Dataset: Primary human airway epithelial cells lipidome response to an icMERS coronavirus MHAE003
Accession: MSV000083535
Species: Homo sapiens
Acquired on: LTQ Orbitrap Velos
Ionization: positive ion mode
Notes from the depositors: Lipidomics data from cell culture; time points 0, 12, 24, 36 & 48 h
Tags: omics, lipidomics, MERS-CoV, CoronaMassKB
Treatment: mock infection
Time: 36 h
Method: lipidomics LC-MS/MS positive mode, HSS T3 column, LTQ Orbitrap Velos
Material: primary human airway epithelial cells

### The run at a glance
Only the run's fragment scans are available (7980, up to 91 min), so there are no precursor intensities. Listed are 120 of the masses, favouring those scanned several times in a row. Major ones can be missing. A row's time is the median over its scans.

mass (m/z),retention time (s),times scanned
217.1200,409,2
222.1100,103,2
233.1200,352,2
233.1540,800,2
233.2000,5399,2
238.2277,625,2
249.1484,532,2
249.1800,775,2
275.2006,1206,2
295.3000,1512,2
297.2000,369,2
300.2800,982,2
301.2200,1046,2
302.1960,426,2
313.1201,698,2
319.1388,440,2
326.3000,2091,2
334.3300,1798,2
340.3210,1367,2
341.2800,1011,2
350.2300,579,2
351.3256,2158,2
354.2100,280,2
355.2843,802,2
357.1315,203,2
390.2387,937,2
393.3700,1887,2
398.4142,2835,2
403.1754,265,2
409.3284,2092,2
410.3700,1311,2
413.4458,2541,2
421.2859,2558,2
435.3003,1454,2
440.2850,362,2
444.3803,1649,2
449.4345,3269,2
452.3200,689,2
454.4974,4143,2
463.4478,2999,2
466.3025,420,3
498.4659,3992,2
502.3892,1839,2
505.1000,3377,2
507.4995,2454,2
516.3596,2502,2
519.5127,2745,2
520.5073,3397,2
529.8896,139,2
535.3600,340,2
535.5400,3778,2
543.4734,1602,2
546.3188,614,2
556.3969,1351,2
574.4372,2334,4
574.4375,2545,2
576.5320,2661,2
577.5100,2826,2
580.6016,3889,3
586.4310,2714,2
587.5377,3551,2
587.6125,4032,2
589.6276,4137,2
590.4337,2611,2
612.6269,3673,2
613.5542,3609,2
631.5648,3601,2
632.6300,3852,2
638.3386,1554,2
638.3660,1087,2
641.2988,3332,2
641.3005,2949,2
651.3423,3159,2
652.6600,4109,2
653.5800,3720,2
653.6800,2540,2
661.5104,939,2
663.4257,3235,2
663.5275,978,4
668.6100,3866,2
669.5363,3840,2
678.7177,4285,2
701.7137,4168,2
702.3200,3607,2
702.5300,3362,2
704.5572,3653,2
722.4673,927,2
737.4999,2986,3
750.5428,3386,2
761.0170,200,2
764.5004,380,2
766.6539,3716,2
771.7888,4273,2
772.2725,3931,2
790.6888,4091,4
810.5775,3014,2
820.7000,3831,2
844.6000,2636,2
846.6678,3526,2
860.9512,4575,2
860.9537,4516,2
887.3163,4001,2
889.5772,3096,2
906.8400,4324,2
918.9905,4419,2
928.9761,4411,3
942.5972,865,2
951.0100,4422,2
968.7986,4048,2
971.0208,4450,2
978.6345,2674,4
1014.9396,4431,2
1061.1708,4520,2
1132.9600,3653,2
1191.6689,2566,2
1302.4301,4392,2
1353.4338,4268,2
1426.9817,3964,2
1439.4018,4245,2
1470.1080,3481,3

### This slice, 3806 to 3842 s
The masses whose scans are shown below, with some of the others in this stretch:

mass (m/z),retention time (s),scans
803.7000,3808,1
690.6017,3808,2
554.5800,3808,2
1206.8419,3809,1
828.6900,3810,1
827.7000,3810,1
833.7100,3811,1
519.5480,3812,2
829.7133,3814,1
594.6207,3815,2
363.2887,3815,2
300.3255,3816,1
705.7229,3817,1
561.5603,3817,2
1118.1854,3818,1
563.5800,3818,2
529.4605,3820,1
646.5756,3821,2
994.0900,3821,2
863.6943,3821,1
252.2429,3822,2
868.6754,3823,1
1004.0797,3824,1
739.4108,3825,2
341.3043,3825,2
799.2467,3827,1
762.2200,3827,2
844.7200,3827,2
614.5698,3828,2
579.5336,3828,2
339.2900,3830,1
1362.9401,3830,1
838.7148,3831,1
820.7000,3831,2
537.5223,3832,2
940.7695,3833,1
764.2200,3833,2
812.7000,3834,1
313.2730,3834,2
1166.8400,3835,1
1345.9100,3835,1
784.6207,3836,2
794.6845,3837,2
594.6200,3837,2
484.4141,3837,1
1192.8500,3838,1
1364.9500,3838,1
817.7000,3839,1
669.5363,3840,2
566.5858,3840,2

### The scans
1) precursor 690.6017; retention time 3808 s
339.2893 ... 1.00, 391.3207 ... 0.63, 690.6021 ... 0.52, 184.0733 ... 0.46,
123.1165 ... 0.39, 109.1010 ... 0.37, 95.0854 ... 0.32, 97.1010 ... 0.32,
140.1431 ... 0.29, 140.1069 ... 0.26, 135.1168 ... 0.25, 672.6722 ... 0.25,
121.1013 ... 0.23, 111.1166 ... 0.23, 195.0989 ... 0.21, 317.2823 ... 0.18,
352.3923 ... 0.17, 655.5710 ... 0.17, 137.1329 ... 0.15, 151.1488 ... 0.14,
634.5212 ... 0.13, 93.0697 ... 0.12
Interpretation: Precursor ion composition C43H80NO5+; no structure assigned.
Annotated peaks:
- 690.6021 precursor
- 391.3207 C25H43O3+
- 352.3923 C24H50N+
- 339.2893 C21H39O3+
- 317.2823 C22H37O+
- 151.1488 C11H19+
- 137.1329 C10H17+
- 135.1168 C10H15+
- 123.1165 C9H15+
- 121.1013 C9H13+
- 111.1166 C8H15+
- 109.1010 C8H13+
- 97.1010 C7H13+
- 95.0854 C7H11+
- 93.0697 C7H9+

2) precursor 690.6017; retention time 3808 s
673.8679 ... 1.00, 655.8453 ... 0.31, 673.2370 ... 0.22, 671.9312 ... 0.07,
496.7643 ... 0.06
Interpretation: Composition C43H80NO5+; not identified further. This scan alone may not settle the call. Much of the strong signal is not assigned to this ion.

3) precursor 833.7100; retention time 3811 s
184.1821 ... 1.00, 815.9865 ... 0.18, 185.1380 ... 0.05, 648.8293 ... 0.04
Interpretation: Tentative composition C47H98N2O7P+. This scan alone may not settle the call. Estimated probability 0.77.

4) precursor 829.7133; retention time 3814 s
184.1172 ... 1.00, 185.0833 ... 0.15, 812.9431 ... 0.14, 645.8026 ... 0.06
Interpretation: Tentative composition C48H98N2O6P+. Much of the strong signal is not assigned to this ion.

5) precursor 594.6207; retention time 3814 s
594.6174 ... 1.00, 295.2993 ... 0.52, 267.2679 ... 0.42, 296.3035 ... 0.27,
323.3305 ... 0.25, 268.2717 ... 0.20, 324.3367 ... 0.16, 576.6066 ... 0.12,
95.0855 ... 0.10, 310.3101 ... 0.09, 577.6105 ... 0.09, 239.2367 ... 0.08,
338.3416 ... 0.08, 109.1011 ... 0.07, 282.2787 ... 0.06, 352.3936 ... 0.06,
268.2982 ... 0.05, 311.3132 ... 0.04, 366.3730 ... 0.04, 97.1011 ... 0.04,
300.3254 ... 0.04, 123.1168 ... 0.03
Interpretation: By mass alone: 123.1168 C9H15+, 109.1011 C8H13+, 97.1011 C7H13+, 95.0855 C7H11+.

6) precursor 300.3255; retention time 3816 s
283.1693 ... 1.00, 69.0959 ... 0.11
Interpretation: Tentative composition C19H42NO+. Much of the strong signal is not assigned to this ion.

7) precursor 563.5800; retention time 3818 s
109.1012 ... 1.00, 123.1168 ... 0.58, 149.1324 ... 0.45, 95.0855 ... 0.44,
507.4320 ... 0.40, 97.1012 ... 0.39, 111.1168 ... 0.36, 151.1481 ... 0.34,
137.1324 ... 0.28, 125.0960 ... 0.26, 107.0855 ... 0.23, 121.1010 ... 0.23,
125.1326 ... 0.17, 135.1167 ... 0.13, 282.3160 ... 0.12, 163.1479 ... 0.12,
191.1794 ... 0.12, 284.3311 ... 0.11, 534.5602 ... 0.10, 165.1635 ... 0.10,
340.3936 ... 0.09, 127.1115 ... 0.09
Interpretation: Ion C38H75O2+, likely [M+H]+ of C38H74O2; structure open. Estimated probability 0.93.
Annotated peaks:
- 191.1794 C14H23+
- 165.1635 C12H21+
- 163.1479 C12H19+
- 151.1481 C11H19+
- 149.1324 C11H17+
- 137.1324 C10H17+
- 135.1167 C10H15+
- 127.1115 C8H15O+
- 125.1326 C9H17+
- 125.0960 C8H13O+
- 123.1168 C9H15+
- 121.1010 C9H13+
- 111.1168 C8H15+
- 109.1012 C8H13+
- 107.0855 C8H11+
- 97.1012 C7H13+
- 95.0855 C7H11+

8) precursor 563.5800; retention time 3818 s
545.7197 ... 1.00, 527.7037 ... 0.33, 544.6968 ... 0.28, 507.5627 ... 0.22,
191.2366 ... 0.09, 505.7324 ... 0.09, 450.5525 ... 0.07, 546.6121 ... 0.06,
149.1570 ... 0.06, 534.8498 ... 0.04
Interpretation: Likely inorganic or metal-containing ion. Estimated probability 0.65.

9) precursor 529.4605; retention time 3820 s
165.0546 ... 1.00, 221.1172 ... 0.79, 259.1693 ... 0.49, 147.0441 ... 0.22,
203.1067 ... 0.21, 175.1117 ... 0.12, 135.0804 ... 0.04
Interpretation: Tentatively CCCCCCCCCCCCCCCCCCOC(=O)C=Cc1cc(C(C)(C)C)c(O)c(C(C)(C)C)c1 or a related isomer (C35H60O3, [M+H]+). Estimated probability 0.70. Class: Fatty Acyls.
Annotated peaks:
- 259.1693 C17H23O2+
- 221.1172 C13H17O3+
- 203.1067 C13H15O2+
- 175.1117 C12H15O+
- 165.0546 C9H9O3+
- 147.0441 C9H7O2+
- 135.0804 C9H11O+

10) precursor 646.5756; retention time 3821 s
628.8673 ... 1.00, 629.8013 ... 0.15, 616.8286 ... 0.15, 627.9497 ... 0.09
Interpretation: Likely inorganic or metal-containing ion. Estimated probability 0.80.

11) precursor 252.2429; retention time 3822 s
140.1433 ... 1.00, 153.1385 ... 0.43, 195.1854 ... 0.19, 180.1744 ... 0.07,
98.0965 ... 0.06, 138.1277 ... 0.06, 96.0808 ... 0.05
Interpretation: Ion C15H30N3+, likely [M+H]+ of C15H29N3; structure open. Estimated probability 0.98.
Annotated peaks:
- 195.1854 C12H23N2+ (C3H7N lost)
- 180.1744 C12H22N+ (C3H8N2 lost)
- 153.1385 C9H17N2+ (C6H13N lost)
- 140.1433 C9H18N+
- 138.1277 C9H16N+
- 98.0965 C6H12N+
- 96.0808 C6H10N+

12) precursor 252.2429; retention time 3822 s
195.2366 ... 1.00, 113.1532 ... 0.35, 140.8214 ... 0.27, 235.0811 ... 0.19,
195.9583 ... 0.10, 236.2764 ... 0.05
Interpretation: Composition C15H30N3+; not identified further. This scan alone may not settle the call. Much of the strong signal is not assigned to this ion.

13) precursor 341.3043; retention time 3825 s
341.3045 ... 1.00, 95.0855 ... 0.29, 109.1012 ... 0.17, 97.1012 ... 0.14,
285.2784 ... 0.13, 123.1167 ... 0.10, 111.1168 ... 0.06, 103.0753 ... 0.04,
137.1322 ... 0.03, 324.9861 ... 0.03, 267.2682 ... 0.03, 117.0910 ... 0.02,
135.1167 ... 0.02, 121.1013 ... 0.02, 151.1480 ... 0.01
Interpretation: Likely the lipid MG 18:0 (C21H42O4, [M+H-H2O]+). Estimated probability 0.82.
Annotated peaks:
- 341.3045 precursor
- 285.2784 C18H37O2+ (C3H4O lost)
- 267.2682 C18H35O+ (C3H6O2 lost)
- 151.1480 C11H19+
- 137.1322 C10H17+
- 135.1167 C10H15+
- 123.1167 C9H15+
- 121.1013 C9H13+
- 117.0910 C6H13O2+
- 111.1168 C8H15+
- 109.1012 C8H13+
- 103.0753 C5H11O2+
- 97.1012 C7H13+
- 95.0855 C7H11+

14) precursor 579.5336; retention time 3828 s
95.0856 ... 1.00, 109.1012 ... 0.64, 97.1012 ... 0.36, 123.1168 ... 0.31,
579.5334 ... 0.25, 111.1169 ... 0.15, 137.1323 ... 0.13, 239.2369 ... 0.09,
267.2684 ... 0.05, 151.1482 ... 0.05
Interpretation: Tentative composition C37H71O4+.
Annotated peaks:
- 579.5334 precursor
- 267.2684 C18H35O+
- 239.2369 C16H31O+
- 151.1482 C11H19+
- 137.1323 C10H17+
- 123.1168 C9H15+
- 111.1169 C8H15+
- 109.1012 C8H13+
- 97.1012 C7H13+
- 95.0856 C7H11+

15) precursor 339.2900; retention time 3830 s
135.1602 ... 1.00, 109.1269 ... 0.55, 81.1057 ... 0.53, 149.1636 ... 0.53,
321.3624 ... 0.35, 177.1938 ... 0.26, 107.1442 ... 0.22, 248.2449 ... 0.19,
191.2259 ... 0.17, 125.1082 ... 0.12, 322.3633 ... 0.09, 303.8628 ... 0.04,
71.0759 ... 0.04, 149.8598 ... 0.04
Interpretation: Tentative composition C21H39O3+. This scan alone may not settle the call. Much of the strong signal is not assigned to this ion.

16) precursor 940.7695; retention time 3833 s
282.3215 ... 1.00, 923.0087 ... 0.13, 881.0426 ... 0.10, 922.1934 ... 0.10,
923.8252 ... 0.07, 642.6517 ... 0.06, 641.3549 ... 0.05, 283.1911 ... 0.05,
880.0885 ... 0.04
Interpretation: Tentative composition C55H107NO8P+. This scan alone may not settle the call. Much of the strong signal is not assigned to this ion.

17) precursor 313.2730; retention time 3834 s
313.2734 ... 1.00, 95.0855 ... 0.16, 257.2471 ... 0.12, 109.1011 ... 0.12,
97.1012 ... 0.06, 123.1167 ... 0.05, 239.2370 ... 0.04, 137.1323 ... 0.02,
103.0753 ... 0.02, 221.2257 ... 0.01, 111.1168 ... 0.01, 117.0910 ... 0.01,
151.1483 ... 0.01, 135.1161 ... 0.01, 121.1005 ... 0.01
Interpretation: Composition C19H37O3+; not identified further. Estimated probability 1.00. Class: Glycerolipids.
Annotated peaks:
- 313.2734 precursor
- 257.2471 C16H33O2+ (C3H4O lost)
- 239.2370 C16H31O+ (C3H6O2 lost)
- 221.2257 C16H29+ (C3H8O3 lost)
- 151.1483 C11H19+
- 137.1323 C10H17+
- 135.1161 C10H15+
- 123.1167 C9H15+
- 121.1005 C9H13+
- 117.0910 C6H13O2+
- 111.1168 C8H15+
- 109.1011 C8H13+
- 103.0753 C5H11O2+
- 97.1012 C7H13+
- 95.0855 C7H11+

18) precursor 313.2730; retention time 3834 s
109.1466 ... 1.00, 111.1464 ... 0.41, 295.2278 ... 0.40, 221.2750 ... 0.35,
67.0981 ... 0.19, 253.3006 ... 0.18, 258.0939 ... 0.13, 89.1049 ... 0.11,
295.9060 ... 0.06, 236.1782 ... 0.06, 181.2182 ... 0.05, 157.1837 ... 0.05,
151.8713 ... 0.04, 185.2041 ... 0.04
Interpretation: Tentative composition C19H37O3+. This scan alone may not settle the call. Much of the strong signal is not assigned to this ion.

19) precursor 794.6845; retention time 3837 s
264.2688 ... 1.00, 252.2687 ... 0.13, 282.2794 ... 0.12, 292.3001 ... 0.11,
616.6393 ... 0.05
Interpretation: Ion C48H92NO7+, likely [M+H-H2O]+ of C48H93NO8; structure open. Estimated probability 0.98. Class: Sphingolipids.
Annotated peaks:
- 616.6393 C42H82NO+
- 292.3001 C20H38N+
- 282.2794 C18H36NO+
- 264.2688 C18H34N+
- 252.2687 C17H34N+

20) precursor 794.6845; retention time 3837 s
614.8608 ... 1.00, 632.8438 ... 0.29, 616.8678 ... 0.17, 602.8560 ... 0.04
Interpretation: Composition C48H92NO7+; not identified further. This scan alone may not settle the call. Much of the strong signal is not assigned to this ion.

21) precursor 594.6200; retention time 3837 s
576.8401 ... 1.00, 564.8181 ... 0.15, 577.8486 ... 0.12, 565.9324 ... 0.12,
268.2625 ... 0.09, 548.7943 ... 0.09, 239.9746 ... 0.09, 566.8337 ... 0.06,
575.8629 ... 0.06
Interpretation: Likely inorganic or metal-containing ion. Estimated probability 0.65.

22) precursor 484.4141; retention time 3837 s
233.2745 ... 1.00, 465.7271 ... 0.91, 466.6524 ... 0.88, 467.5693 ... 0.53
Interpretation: Tentative composition C32H54NO2+. This scan alone may not settle the call.

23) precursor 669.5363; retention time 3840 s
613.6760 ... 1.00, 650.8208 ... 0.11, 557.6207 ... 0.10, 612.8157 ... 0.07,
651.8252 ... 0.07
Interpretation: Likely inorganic or metal-containing ion. Estimated probability 0.65.

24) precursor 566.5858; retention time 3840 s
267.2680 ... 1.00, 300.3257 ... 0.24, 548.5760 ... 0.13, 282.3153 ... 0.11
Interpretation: Ion C37H76NO2+, likely [M+H]+ of C37H75NO2; structure open. Estimated probability 0.91.
Annotated peaks:
- 548.5760 C37H74NO+ (H2O lost)
- 300.3257 C19H42NO+
- 282.3153 C19H40N+
- 267.2680 C18H35O+

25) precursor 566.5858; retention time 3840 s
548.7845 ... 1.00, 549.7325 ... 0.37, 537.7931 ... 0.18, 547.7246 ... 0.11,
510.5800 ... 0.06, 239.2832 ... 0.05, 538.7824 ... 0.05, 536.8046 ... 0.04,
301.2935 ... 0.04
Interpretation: Likely inorganic or metal-containing ion. Estimated probability 0.65.

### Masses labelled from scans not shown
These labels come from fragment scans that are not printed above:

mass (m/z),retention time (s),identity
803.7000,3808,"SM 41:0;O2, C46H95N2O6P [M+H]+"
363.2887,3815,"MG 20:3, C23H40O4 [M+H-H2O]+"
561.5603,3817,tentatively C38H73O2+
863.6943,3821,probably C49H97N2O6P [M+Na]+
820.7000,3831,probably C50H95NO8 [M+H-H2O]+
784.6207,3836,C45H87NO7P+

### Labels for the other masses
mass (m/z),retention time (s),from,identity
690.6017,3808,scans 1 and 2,C43H80NO5+
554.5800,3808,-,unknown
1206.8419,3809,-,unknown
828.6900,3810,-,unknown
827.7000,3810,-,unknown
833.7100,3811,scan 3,tentatively C47H98N2O7P+
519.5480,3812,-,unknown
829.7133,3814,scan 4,tentatively C48H98N2O6P+ (the spectrum may be mixed)
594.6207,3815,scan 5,unknown
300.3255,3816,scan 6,tentatively C19H42NO+ (the spectrum may be mixed)
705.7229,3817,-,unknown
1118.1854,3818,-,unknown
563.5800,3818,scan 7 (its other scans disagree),probably C38H74O2 [M+H]+
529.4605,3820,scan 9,"tentatively CCCCCCCCCCCCCCCCCCOC(=O)C=Cc1cc(C(C)(C)C)c(O)c(C(C)(C)C)c1 or an isomer, C35H60O3 [M+H]+, usually a lab contaminant"
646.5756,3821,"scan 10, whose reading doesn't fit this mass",unknown
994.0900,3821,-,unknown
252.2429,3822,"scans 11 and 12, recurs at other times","probably C15H29N3 [M+H]+ (perhaps background, or a peak's tail)"
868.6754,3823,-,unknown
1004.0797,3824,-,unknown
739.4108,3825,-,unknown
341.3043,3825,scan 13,"likely MG 18:0, C21H42O4 [M+H-H2O]+"
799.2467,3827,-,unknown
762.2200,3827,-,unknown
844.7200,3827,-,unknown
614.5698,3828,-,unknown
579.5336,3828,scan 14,tentatively C37H71O4+
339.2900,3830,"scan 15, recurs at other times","tentatively C21H39O3+ (the spectrum may be mixed) (perhaps background, or a peak's tail)"
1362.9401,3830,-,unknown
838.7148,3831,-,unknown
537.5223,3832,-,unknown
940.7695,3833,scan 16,tentatively C55H107NO8P+ (the spectrum may be mixed)
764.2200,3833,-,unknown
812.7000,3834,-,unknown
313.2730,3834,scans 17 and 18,C19H37O3+
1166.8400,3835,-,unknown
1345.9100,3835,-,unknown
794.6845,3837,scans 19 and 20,probably C48H93NO8 [M+H-H2O]+
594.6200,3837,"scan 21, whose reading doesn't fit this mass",unknown
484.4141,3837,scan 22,tentatively C32H54NO2+
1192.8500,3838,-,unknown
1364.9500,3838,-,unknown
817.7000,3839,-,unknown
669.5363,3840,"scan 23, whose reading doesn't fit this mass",unknown
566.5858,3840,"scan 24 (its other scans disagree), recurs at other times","probably C37H75NO2 [M+H]+ (perhaps background, or a peak's tail)"